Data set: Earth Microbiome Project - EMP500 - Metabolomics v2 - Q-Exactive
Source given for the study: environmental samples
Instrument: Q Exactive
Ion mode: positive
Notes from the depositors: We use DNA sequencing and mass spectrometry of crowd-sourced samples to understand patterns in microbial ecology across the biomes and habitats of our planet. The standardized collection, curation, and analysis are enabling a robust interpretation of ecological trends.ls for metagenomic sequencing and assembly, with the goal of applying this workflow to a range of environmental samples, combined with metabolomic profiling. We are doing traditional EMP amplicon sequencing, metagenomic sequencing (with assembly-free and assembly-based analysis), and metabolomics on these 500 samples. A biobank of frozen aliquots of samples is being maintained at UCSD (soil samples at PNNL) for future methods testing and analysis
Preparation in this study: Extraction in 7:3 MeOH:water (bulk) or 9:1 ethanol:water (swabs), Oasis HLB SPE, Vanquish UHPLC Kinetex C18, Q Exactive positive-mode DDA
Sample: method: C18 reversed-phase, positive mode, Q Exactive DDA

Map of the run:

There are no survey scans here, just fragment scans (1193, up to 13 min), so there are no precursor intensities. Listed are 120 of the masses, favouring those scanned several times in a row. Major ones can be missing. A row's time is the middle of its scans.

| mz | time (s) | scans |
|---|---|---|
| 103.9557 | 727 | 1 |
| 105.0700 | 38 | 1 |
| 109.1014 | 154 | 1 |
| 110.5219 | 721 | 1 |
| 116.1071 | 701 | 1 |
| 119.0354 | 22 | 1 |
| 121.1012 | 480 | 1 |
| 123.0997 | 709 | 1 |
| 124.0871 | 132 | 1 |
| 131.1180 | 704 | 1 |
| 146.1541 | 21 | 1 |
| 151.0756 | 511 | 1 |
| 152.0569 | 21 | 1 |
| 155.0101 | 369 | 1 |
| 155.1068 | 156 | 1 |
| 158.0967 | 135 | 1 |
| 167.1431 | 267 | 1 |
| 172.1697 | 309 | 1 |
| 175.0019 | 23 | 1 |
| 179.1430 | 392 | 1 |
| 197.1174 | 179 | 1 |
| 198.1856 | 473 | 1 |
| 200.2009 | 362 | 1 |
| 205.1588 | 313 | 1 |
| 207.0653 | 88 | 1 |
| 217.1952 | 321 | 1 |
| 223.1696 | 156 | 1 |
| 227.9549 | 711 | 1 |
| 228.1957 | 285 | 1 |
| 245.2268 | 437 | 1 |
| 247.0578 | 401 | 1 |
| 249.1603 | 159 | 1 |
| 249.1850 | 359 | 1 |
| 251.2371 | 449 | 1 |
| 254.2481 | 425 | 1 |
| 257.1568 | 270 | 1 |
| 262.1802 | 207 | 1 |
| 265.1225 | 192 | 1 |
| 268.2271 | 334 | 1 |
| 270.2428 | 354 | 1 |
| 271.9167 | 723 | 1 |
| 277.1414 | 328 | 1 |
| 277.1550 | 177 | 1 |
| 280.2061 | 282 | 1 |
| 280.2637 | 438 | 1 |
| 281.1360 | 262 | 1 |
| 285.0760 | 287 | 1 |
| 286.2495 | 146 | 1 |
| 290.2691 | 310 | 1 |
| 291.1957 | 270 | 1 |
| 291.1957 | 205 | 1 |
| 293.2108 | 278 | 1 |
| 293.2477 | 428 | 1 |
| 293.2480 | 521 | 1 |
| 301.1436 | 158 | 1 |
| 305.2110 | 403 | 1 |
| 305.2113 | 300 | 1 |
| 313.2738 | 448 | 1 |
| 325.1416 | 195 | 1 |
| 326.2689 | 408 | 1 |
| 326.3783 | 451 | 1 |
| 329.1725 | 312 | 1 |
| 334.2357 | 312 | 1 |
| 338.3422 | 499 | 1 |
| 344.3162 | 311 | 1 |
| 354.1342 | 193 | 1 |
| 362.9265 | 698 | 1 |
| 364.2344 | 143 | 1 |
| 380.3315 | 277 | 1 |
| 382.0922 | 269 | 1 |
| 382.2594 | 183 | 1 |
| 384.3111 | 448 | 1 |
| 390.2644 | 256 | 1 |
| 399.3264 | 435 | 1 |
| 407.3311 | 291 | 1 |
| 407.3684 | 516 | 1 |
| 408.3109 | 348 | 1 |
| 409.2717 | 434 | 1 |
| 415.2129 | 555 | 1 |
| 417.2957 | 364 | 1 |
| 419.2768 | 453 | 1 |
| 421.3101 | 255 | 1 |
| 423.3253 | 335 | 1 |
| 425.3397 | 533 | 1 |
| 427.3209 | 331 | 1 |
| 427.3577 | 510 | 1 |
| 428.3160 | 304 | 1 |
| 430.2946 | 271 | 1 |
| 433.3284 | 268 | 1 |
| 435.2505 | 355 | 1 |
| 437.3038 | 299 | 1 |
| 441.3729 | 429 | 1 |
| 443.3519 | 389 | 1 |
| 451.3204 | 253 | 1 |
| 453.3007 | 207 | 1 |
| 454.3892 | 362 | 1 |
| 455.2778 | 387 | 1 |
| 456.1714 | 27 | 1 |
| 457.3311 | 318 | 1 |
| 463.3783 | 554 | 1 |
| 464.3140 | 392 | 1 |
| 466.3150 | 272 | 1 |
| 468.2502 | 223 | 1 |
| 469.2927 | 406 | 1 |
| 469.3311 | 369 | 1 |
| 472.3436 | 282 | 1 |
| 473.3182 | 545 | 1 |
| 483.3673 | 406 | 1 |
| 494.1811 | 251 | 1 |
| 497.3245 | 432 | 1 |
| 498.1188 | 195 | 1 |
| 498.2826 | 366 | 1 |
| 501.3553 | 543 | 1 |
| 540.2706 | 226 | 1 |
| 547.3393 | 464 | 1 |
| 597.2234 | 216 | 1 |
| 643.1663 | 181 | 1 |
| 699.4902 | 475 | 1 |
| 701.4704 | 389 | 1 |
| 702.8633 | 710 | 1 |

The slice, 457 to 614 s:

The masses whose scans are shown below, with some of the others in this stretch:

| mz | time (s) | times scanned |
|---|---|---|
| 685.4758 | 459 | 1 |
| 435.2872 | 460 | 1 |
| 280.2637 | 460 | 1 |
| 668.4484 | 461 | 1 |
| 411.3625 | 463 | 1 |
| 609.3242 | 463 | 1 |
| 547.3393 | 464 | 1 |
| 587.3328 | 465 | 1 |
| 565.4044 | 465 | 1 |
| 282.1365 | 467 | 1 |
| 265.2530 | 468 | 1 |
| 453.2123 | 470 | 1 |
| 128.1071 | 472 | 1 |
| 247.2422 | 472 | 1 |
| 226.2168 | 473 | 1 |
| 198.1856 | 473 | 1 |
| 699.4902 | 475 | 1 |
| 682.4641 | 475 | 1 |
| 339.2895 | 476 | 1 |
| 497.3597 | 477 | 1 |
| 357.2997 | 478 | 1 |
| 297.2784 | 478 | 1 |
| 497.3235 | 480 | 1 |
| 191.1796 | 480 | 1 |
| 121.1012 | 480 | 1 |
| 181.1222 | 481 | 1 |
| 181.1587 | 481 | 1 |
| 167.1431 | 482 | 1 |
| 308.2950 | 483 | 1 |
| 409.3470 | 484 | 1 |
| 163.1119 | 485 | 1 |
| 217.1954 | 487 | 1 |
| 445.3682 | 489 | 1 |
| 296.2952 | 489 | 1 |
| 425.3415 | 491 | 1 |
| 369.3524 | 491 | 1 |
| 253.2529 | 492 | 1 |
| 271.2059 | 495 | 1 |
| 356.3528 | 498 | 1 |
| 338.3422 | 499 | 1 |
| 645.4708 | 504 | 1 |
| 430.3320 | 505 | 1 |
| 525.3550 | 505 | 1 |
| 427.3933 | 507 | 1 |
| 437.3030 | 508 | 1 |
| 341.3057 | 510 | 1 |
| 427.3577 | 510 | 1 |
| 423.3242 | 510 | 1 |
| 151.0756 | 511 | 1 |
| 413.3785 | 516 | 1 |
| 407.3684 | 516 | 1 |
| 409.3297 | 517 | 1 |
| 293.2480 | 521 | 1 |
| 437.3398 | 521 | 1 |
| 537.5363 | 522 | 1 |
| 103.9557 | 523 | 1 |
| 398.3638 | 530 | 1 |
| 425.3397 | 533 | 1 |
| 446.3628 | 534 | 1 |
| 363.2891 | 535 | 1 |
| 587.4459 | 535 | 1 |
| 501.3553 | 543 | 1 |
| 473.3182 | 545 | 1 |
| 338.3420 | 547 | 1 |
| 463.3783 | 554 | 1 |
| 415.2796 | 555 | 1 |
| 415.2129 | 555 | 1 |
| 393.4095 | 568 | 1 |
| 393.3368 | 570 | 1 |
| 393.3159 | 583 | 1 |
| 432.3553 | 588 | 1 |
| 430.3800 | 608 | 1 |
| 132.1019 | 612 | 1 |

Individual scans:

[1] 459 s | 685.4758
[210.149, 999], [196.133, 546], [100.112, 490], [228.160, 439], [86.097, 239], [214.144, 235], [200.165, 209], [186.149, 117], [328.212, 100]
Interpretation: C35H65N4O9+; most likely C35H61N3O9 as [M+NH4]+. No structure assigned. Confidence 1.00. Likely class: Peptidomimetics.
Chance of each structure for C35H61N3O9 [M+NH4]+: Enniatin A1, CCC(C)C1C(=O)OC(C(C)C)C(=O)N(C)C(C(C)CC)C(=O)OC(C(C)C)C(=O)N(C)C(C(C)C)C(=O)OC(C(C)C)C(=O)N1C: 10%; CCC(C)C1C(=O)OC(C(C)C)C(=O)N(C)C(CC(C)C)C(=O)OC(C(C)C)C(=O)N(C)C(C(C)C)C(=O)OC(C(C)C)C(=O)N1C: 3%; not listed: 87%
Peaks: m/z 86.097 C5H12N+; m/z 100.112 C6H14N+; m/z 186.149 C10H20NO2+; m/z 196.133 C11H18NO2+; m/z 200.165 C11H22NO2+; m/z 210.149 C12H20NO2+; m/z 214.144 C11H20NO3+; m/z 228.160 C12H22NO3+; m/z 328.212 C17H30NO5+

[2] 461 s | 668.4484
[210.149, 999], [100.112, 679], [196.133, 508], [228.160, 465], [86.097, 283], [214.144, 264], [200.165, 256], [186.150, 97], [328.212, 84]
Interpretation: Comes out with scan 1, and the two masses fit one molecule, C35H61N3O9, as [M+NH4]+ there and [M+H]+ here. [M+H]+ of C35H61N3O9; a weak lead is CCC(C)C1C(=O)OC(C(C)C)C(=O)N(C)C(CC(C)C)C(=O)OC(C(C)C)C(=O)N(C)C(C(C)C)C(=O)OC(C(C)C)C(=O)N1C or something close to it. Confidence 0.53. Likely class: Peptidomimetics.
Peaks: m/z 86.097 C5H12N+; m/z 100.112 C6H14N+; m/z 186.150 C10H20NO2+; m/z 196.133 C11H18NO2+; m/z 200.165 C11H22NO2+; m/z 210.149 C12H20NO2+; m/z 214.144 C11H20NO3+; m/z 228.160 C12H22NO3+; m/z 328.212 C17H30NO5+

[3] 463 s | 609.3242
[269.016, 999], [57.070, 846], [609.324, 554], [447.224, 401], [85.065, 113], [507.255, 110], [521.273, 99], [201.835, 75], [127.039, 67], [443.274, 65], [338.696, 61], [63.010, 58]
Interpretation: Low-mass fragments fit 85.065 C5H9O+, 57.070 C4H9+. No formula scored well. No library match.

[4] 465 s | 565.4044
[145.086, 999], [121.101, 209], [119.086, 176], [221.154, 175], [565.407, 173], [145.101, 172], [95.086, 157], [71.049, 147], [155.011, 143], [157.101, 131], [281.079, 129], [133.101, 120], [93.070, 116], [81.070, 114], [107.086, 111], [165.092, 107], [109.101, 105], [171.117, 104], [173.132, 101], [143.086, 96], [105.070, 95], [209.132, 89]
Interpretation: Composition C40H53O2+; not identified further. Confidence 0.97. Likely class: Prenol lipids. This scan alone may not settle the call.
Peaks: m/z 71.049 C4H7O+; m/z 81.070 C6H9+; m/z 93.070 C7H9+; m/z 95.086 C7H11+; m/z 105.070 C8H9+; m/z 107.086 C8H11+; m/z 109.101 C8H13+; m/z 119.086 C9H11+; m/z 143.086 C11H11+; m/z 145.101 C11H13+; m/z 157.101 C12H13+; m/z 165.092 C10H13O2+; m/z 171.117 C13H15+; m/z 173.132 C13H17+; m/z 209.132 C16H17+; m/z 221.154 C14H21O2+; m/z 565.407 C40H53O2+ (precursor)

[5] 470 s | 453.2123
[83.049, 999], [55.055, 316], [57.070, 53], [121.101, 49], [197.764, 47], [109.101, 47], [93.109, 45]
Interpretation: Ion formula probably C23H33O9+. Confidence 0.58.
Peaks: m/z 55.055 C4H7+; m/z 57.070 C4H9+; m/z 83.049 C5H7O+; m/z 109.101 C8H13+

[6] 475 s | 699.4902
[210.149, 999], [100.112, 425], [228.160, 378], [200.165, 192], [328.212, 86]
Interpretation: Neutral formula C36H63N3O9 ([M+NH4]+); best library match Enniatin A, SMILES CCC(C)C1C(=O)OC(C(C)C)C(=O)N(C)C(C(C)CC)C(=O)OC(C(C)C)C(=O)N(C)C(C(C)CC)C(=O)OC(C(C)C)C(=O)N1C. Isomers are not excluded. Class: Peptidomimetics.
Peaks: m/z 100.112 C6H14N+; m/z 200.165 C11H22NO2+; m/z 210.149 C12H20NO2+; m/z 228.160 C12H22NO3+; m/z 328.212 C17H30NO5+

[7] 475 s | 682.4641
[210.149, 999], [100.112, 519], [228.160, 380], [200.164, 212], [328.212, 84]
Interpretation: Comes out with scan 6, and together they fit one molecule, C36H63N3O9, as [M+NH4]+ there and [M+H]+ here. Level 2: Enniatin A | C36H63N3O9 | [M+H]+ | CCC(C)C1C(=O)OC(C(C)C)C(=O)N(C)C(C(C)CC)C(=O)OC(C(C)C)C(=O)N(C)C(C(C)CC)C(=O)OC(C(C)C)C(=O)N1C Regioisomers cannot be ruled out by MS2. (Organic acids and derivatives / Peptidomimetics).
Peaks: m/z 100.112 C6H14N+; m/z 200.164 C11H22NO2+; m/z 210.149 C12H20NO2+; m/z 228.160 C12H22NO3+; m/z 328.212 C17H30NO5+

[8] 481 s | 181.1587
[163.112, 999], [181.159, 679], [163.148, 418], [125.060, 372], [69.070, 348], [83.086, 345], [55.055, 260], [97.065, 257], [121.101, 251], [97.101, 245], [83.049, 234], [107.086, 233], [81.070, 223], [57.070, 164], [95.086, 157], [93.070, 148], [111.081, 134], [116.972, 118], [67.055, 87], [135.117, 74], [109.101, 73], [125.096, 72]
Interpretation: Composition C12H21O+; not identified further. Confidence 1.00.
Peaks: m/z 55.055 C4H7+; m/z 57.070 C4H9+; m/z 67.055 C5H7+; m/z 69.070 C5H9+; m/z 81.070 C6H9+; m/z 83.049 C5H7O+ loss of C7H14; m/z 83.086 C6H11+ loss of C6H10O; m/z 93.070 C7H9+ loss of C5H12O; m/z 95.086 C7H11+ loss of C5H10O; m/z 97.065 C6H9O+ loss of C6H12; m/z 97.101 C7H13+ loss of C5H8O; m/z 107.086 C8H11+ loss of C4H10O; m/z 109.101 C8H13+ loss of C4H8O; m/z 111.081 C7H11O+ loss of C5H10; m/z 125.096 C8H13O+ loss of C4H8; m/z 163.148 C12H19+ loss of H2O; m/z 181.159 C12H21O+ (precursor)

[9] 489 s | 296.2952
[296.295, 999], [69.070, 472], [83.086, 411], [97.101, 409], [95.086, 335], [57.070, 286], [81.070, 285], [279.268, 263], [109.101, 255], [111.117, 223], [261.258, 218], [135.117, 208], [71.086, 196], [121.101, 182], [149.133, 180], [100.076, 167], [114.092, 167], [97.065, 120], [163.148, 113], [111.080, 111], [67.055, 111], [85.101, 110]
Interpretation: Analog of FA 22:1 amide; mass difference -42.0470, -C3H6. That gives C19H37NO ([M+H]+). Likely change: C3H6 fewer (shorter chain).
Peaks: m/z 57.070 C4H9+; m/z 67.055 C5H7+; m/z 69.070 C5H9+; m/z 71.086 C5H11+; m/z 81.070 C6H9+; m/z 83.086 C6H11+; m/z 85.101 C6H13+; m/z 95.086 C7H11+; m/z 97.065 C6H9O+; m/z 97.101 C7H13+; m/z 100.076 C5H10NO+; m/z 109.101 C8H13+; m/z 111.080 C7H11O+; m/z 111.117 C8H15+; m/z 114.092 C6H12NO+; m/z 149.133 C11H17+; m/z 261.258 C19H33+ loss of H2O + NH3; m/z 279.268 C19H35O+ loss of NH3; m/z 296.295 C19H38NO+ (precursor)

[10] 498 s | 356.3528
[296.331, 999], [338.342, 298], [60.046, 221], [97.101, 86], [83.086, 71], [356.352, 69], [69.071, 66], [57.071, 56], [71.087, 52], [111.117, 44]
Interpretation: C22H46NO2+; most likely C22H45NO2 as [M+H]+. No structure assigned. Confidence 0.99.
Chance of each structure for C22H45NO2 [M+H]+: CCCCCCCCCCCCCCCCCC(O)C(C)NC(C)=O (in silico): 14%; not listed: 86%
Peaks: m/z 83.086 C6H11+; m/z 97.101 C7H13+; m/z 111.117 C8H15+; m/z 296.331 C20H42N+ loss of C2H4O2; m/z 338.342 C22H44NO+ loss of H2O; m/z 356.352 C22H46NO2+ (precursor)

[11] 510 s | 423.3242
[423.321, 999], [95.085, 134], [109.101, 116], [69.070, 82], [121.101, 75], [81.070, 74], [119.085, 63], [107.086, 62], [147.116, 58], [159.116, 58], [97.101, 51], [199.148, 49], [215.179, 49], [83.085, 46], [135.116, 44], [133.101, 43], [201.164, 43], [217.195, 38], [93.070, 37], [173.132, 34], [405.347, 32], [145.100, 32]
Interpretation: Low-mass fragments fit 173.132 C13H17+, 147.116 C11H15+, 109.101 C8H13+, 107.086 C8H11+, 97.101 C7H13+, 95.085 C7H11+, 93.070 C7H9+, 83.085 C6H11+, 81.070 C6H9+, 69.070 C5H9+. No formula scored well. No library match.

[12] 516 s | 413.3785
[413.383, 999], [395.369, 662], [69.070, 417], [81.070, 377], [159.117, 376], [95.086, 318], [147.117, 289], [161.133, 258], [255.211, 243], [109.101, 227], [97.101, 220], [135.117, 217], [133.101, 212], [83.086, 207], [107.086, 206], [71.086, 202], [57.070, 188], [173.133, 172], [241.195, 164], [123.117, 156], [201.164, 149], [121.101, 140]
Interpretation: Neutral losses: H2O to 395.369. Low-mass fragments fit 173.133 C13H17+, 161.133 C12H17+, 159.117 C12H15+, 147.117 C11H15+, 123.117 C9H15+, 109.101 C8H13+, 107.086 C8H11+, 97.101 C7H13+, 95.086 C7H11+, 83.086 C6H11+, 81.070 C6H9+, 71.086 C5H11+, 69.070 C5H9+, 57.070 C4H9+. No formula scored well. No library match.

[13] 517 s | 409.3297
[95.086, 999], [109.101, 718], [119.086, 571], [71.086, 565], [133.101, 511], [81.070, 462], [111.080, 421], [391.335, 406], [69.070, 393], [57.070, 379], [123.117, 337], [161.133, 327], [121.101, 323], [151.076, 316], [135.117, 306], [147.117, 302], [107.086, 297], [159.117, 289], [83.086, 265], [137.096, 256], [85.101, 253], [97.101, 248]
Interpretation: Ion formula probably C25H45O4+. This scan alone may not settle the call. Confidence 0.88.
Peaks: m/z 57.070 C4H9+; m/z 69.070 C5H9+; m/z 71.086 C5H11+; m/z 81.070 C6H9+; m/z 83.086 C6H11+; m/z 85.101 C6H13+; m/z 95.086 C7H11+; m/z 97.101 C7H13+; m/z 107.086 C8H11+; m/z 109.101 C8H13+; m/z 111.080 C7H11O+; m/z 119.086 C9H11+; m/z 123.117 C9H15+; m/z 137.096 C9H13O+; m/z 147.117 C11H15+; m/z 151.076 C9H11O2+; m/z 159.117 C12H15+; m/z 161.133 C12H17+

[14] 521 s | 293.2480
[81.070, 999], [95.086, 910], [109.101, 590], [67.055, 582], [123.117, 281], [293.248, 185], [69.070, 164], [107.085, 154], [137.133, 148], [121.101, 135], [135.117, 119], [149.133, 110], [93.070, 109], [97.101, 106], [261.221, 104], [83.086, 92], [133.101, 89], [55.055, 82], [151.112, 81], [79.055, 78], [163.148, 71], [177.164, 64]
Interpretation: A weak lead: FA 18:3 methyl ester, C19H32O2, [M+H]+. Confidence 0.59.
Peaks: m/z 55.055 C4H7+; m/z 67.055 C5H7+; m/z 69.070 C5H9+; m/z 79.055 C6H7+; m/z 81.070 C6H9+; m/z 83.086 C6H11+; m/z 93.070 C7H9+; m/z 95.086 C7H11+; m/z 97.101 C7H13+; m/z 107.085 C8H11+; m/z 109.101 C8H13+; m/z 123.117 C9H15+; m/z 137.133 C10H17+; m/z 149.133 C11H17+; m/z 151.112 C10H15O+; m/z 163.148 C12H19+; m/z 177.164 C13H21+; m/z 261.221 C18H29O+ loss of CH4O; m/z 293.248 C19H33O2+ (precursor)

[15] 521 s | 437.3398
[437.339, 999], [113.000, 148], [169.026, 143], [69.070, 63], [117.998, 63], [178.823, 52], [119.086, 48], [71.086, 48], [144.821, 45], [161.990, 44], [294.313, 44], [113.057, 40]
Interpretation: Ion formula probably C30H45O2+. This scan alone may not settle the call.

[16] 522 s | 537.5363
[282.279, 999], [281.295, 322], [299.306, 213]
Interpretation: [M+H]+ of C34H68N2O2; probably N-[2-(hexadecanoylamino)ethyl]hexadecanamide, CCCCCCCCCCCCCCCC(=O)NCCNC(=O)CCCCCCCCCCCCCCC or a near isomer. Confidence 0.72. Likely class: Fatty Acyls.
Peaks: m/z 281.295 C18H37N2+; m/z 282.279 C18H36NO+; m/z 299.306 C18H39N2O+

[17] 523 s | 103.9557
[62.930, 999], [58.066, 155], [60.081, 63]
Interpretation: No formula scored well. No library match.

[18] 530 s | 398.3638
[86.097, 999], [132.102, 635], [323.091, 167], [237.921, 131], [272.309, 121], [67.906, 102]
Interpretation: [M+H]+ of C24H47NO3; a weak lead is 4-methyl-2-(octadecanoylamino)pentanoic acid, CCCCCCCCCCCCCCCCCC(=O)NC(CC(C)C)C(=O)O or something close to it. Confidence 0.59. Likely class: Carboxylic acids and derivatives.
Chance of each structure for C24H47NO3 [M+H]+: 4-methyl-2-(octadecanoylamino)pentanoic acid, CCCCCCCCCCCCCCCCCC(=O)NC(CC(C)C)C(=O)O: 43%; 2-(octadecanoylamino)hexanoic acid, CCCCCCCCCCCCCCCCCC(=O)NC(CCCC)C(=O)O: 11%; not listed: 46%
Peaks: m/z 86.097 C5H12N+; m/z 132.102 C6H14NO2+

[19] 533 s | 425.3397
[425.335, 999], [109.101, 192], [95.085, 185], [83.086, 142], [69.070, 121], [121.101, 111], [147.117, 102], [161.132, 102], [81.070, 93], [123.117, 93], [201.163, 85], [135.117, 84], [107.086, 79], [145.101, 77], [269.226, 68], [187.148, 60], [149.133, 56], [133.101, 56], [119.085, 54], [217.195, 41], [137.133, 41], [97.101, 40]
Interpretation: Low-mass fragments fit 161.132 C12H17+, 149.133 C11H17+, 147.117 C11H15+, 145.101 C11H13+, 137.133 C10H17+, 123.117 C9H15+, 119.085 C9H11+, 109.101 C8H13+, 107.086 C8H11+, 97.101 C7H13+, 95.085 C7H11+, 83.086 C6H11+, 81.070 C6H9+, 69.070 C5H9+. No formula scored well. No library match.

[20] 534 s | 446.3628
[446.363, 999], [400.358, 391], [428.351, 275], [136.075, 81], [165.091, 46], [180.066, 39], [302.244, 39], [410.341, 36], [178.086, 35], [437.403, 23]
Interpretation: Ion formula probably C28H48NO3+. This scan alone may not settle the call. Confidence 0.89.
Peaks: m/z 165.091 C10H13O2+; m/z 178.086 C10H12NO2+; m/z 180.066 C9H10NO3+; m/z 400.358 C27H46NO+ loss of CH2O2; m/z 410.341 C28H44NO+ loss of 2 H2O; m/z 428.351 C28H46NO2+ loss of H2O; m/z 446.363 C28H48NO3+ (precursor)

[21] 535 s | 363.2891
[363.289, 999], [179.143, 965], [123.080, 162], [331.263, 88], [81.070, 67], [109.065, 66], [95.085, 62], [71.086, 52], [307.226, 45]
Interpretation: [M+H]+ of C23H38O3; a weak lead is methyl 11-(3,4-dimethyl-5-pentylfuran-2-yl)undec-10-enoate, CCCCCc1oc(C=CCCCCCCCCC(=O)OC)c(C)c1C or something close to it. Confidence 0.57. Likely class: Fatty Acyls.
Peaks: m/z 71.086 C5H11+; m/z 81.070 C6H9+; m/z 95.085 C7H11+; m/z 109.065 C7H9O+; m/z 123.080 C8H11O+; m/z 179.143 C12H19O+; m/z 331.263 C22H35O2+ loss of CH4O; m/z 363.289 C23H39O3+ (precursor)

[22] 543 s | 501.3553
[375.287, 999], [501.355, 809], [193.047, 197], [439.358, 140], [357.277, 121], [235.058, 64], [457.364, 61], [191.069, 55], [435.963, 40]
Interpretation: Ion formula probably C29H50NaO5+. This ion alone may not settle the call. Confidence 0.67.
Peaks: m/z 191.069 C9H12NaO3+; m/z 193.047 C8H10NaO4+; m/z 235.058 C10H12NaO5+; m/z 357.277 C22H38NaO2+; m/z 375.287 C22H40NaO3+; m/z 457.364 C28H50NaO3+ loss of CO2; m/z 501.355 C29H50NaO5+ (precursor)

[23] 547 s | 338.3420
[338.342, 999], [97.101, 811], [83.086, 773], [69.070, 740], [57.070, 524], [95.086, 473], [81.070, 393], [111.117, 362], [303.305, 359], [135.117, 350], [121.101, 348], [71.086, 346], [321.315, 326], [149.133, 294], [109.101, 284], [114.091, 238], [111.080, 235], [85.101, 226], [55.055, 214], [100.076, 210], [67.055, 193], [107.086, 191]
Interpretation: C22H44NO+; most likely C22H43NO as [M+H]+. No structure assigned. Confidence 0.95. Likely class: Fatty Acyls.
Peaks: m/z 55.055 C4H7+; m/z 57.070 C4H9+; m/z 67.055 C5H7+; m/z 69.070 C5H9+; m/z 71.086 C5H11+; m/z 81.070 C6H9+; m/z 83.086 C6H11+; m/z 85.101 C6H13+; m/z 95.086 C7H11+; m/z 97.101 C7H13+; m/z 100.076 C5H10NO+; m/z 107.086 C8H11+; m/z 109.101 C8H13+; m/z 111.080 C7H11O+; m/z 111.117 C8H15+; m/z 114.091 C6H12NO+; m/z 149.133 C11H17+; m/z 303.305 C22H39+ loss of H2O + NH3; m/z 321.315 C22H41O+ loss of NH3; m/z 338.342 C22H44NO+ (precursor)

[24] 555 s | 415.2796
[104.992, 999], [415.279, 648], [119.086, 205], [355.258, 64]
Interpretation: Low-mass fragments fit 119.086 C9H11+. Formula candidates: C23H44O2PS+ 0.26. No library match.

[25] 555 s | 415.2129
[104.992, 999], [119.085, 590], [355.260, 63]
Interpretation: Ion formula probably C24H31O6+. This scan alone may not settle the call.

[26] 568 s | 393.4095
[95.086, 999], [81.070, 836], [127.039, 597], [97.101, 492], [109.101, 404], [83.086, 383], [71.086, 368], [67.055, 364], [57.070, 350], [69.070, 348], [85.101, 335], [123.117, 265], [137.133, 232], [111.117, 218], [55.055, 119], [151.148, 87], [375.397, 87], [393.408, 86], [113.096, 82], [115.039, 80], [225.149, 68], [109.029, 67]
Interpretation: Ion formula probably C27H53O+. Confidence 0.71.
Chance of each structure for C27H52O [M+H]+: CCCCCCCCCCCCCCCCCCCCCCCC=CC(C)=O (in silico): 8%; C=CCC(=O)CCCCCCCCCCCCCCCCCCCCCCC (in silico): 3%; not listed: 89%
Peaks: m/z 55.055 C4H7+; m/z 57.070 C4H9+; m/z 67.055 C5H7+; m/z 69.070 C5H9+; m/z 71.086 C5H11+; m/z 81.070 C6H9+; m/z 83.086 C6H11+; m/z 85.101 C6H13+; m/z 95.086 C7H11+; m/z 97.101 C7H13+; m/z 109.101 C8H13+; m/z 111.117 C8H15+; m/z 113.096 C7H13O+; m/z 123.117 C9H15+; m/z 137.133 C10H17+; m/z 151.148 C11H19+; m/z 393.408 C27H53O+ (precursor)

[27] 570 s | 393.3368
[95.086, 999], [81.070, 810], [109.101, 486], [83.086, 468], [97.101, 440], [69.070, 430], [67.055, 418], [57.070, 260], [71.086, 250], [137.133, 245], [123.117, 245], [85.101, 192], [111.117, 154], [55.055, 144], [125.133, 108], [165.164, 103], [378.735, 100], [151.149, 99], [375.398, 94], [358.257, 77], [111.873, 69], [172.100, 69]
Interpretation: Composition C25H45O3+; not identified further. Confidence 1.00. Likely class: Glycerolipids.
Peaks: m/z 55.055 C4H7+; m/z 57.070 C4H9+; m/z 67.055 C5H7+; m/z 69.070 C5H9+; m/z 71.086 C5H11+; m/z 81.070 C6H9+; m/z 83.086 C6H11+; m/z 85.101 C6H13+; m/z 95.086 C7H11+; m/z 97.101 C7H13+; m/z 109.101 C8H13+; m/z 111.117 C8H15+; m/z 123.117 C9H15+; m/z 125.133 C9H17+; m/z 137.133 C10H17+; m/z 151.149 C11H19+; m/z 165.164 C12H21+

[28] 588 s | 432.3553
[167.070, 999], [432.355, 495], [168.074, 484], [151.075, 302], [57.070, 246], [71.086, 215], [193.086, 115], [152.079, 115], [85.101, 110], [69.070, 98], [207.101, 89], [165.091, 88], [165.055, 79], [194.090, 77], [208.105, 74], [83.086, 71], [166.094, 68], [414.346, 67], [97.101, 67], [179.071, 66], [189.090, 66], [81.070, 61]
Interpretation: Ion formula probably C28H47O3+. What was isolated is the M+1 isotope of that ion. Confidence 0.72.

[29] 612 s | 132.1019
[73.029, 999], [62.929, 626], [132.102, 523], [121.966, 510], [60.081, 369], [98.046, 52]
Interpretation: C6H14NO2+; most likely C6H14NO2 as [M]+. No structure assigned. Confidence 0.80. Likely class: Organonitrogen compounds.
Chance of each structure: 2-formyloxyethyl(trimethyl)azanium, C[N+](C)(C)CCOC=O as [M]+: 26%; Beta-alanine betaine, C[N+](C)(C)CCC(=O)[O-] as [M+H]+: 11%; not listed: 63%
Peaks: m/z 60.081 C3H10N+ loss of C3H4O2; m/z 73.029 C3H5O2+ loss of C3H9N; m/z 132.102 C6H14NO2+ (precursor)

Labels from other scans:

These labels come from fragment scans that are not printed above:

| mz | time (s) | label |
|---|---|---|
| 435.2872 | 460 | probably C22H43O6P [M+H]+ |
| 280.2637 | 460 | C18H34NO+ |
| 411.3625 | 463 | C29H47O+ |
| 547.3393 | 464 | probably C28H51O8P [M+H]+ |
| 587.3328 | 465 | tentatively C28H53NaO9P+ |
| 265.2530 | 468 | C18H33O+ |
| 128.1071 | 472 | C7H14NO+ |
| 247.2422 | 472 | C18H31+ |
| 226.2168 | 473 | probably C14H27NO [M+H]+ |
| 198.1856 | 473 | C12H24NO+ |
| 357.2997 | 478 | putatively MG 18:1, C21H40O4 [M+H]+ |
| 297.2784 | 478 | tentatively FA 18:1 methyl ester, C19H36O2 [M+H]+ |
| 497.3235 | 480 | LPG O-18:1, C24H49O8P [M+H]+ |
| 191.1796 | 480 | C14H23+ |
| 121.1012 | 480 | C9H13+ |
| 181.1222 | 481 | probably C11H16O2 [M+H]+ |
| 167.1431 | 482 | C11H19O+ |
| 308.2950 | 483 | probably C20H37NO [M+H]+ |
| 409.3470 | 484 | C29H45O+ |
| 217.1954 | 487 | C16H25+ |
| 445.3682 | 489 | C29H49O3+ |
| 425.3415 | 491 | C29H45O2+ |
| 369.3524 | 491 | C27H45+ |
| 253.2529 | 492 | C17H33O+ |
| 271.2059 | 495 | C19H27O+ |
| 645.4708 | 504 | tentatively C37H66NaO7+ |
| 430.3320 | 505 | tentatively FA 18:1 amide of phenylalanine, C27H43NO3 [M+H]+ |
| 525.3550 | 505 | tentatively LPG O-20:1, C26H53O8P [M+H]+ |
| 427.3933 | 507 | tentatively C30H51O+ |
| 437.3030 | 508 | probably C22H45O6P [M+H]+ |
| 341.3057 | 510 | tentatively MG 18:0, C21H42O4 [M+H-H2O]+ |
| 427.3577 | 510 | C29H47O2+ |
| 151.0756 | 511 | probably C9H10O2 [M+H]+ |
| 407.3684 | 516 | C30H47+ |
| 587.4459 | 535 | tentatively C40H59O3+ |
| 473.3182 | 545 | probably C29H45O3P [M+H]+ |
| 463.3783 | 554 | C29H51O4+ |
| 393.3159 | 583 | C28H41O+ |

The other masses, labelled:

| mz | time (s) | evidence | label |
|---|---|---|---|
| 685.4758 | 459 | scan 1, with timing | probably [M+NH4]+ of the molecule that gives 668.4484 (C35H61N3O9) |
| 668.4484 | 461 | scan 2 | tentatively CCC(C)C1C(=O)OC(C(C)C)C(=O)N(C)C(CC(C)C)C(=O)OC(C(C)C)C(=O)N(C)C(C(C)C)C(=O)OC(C(C)C)C(=O)N1C or an isomer, C35H61N3O9 [M+H]+ |
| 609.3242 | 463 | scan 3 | unlabelled |
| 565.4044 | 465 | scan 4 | probably C40H53O2+ |
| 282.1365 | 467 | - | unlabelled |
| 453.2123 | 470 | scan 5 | tentatively C23H33O9+ |
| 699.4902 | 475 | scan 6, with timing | probably [M+NH4]+ of the molecule that gives 682.4641 (putatively Enniatin A or an isomer) |
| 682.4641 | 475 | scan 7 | putatively Enniatin A or an isomer, C36H63N3O9 [M+H]+ |
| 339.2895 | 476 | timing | probably [M+H-H2O]+ of the molecule that gives 357.2997 (putatively MG 18:1) |
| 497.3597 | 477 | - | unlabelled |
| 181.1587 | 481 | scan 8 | C12H21O+ |
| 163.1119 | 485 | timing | probably [M+H-H2O]+ of the molecule that gives 181.1222 (C11H16O2) |
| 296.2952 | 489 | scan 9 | probably C19H37NO [M+H]+ |
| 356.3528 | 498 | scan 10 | probably C22H45NO2 [M+H]+ |
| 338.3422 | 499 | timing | probably [M+H-H2O]+ of the molecule that gives 356.3528 (C22H45NO2) |
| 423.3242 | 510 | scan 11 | unlabelled |
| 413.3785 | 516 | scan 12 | unlabelled |
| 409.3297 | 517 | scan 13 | tentatively C25H45O4+ |
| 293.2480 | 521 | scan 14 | tentatively FA 18:3 methyl ester, C19H32O2 [M+H]+ |
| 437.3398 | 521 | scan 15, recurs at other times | tentatively C30H45O2+ (perhaps background, or a peak's tail) |
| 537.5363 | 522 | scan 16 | likely N-[2-(hexadecanoylamino)ethyl]hexadecanamide or an isomer, C34H68N2O2 [M+H]+, usually a lab contaminant |
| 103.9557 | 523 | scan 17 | unlabelled |
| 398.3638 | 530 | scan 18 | tentatively 4-methyl-2-(octadecanoylamino)pentanoic acid or an isomer, C24H47NO3 [M+H]+ |
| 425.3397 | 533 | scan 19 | unlabelled |
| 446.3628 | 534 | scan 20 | tentatively C28H48NO3+ |
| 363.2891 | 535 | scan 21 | tentatively methyl 11-(3,4-dimethyl-5-pentylfuran-2-yl)undec-10-enoate or an isomer, C23H38O3 [M+H]+ |
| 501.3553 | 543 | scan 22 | tentatively C29H50NaO5+ |
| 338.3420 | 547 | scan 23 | probably C22H43NO [M+H]+ |
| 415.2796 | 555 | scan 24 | unlabelled |
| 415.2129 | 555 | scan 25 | tentatively C24H31O6+ |
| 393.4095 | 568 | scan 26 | tentatively C27H53O+ |
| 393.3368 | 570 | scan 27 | C25H45O3+ |
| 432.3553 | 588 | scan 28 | perhaps an isotope peak of C28H47O3+ |
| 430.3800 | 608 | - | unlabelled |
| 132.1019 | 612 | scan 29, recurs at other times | probably C6H14NO2 [M]+ (perhaps background, or a peak's tail) |

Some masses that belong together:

- At 461 s, 2 masses probably come from one molecule, tentatively CCC(C)C1C(=O)OC(C(C)C)C(=O)N(C)C(CC(C)C)C(=O)OC(C(C)C)C(=O)N(C)C(C(C)C)C(=O)OC(C(C)C)C(=O)N1C or an isomer (C35H61N3O9): 668.4484 [M+H]+ and 685.4758 [M+NH4]+.
- At 475 s, 2 masses probably come from one molecule, putatively Enniatin A or an isomer (C36H63N3O9): 682.4641 [M+H]+ and 699.4902 [M+NH4]+.
- At 478 s, 2 masses probably come from one molecule, putatively MG 18:1 (C21H40O4): 357.2997 [M+H]+ and 339.2895 [M+H-H2O]+.
- At 481 s, 2 masses probably come from one molecule, C11H16O2: 181.1222 [M+H]+ and 163.1119 [M+H-H2O]+.
- At 498 s, 2 masses probably come from one molecule, C22H45NO2: 356.3528 [M+H]+ and 338.3422 [M+H-H2O]+.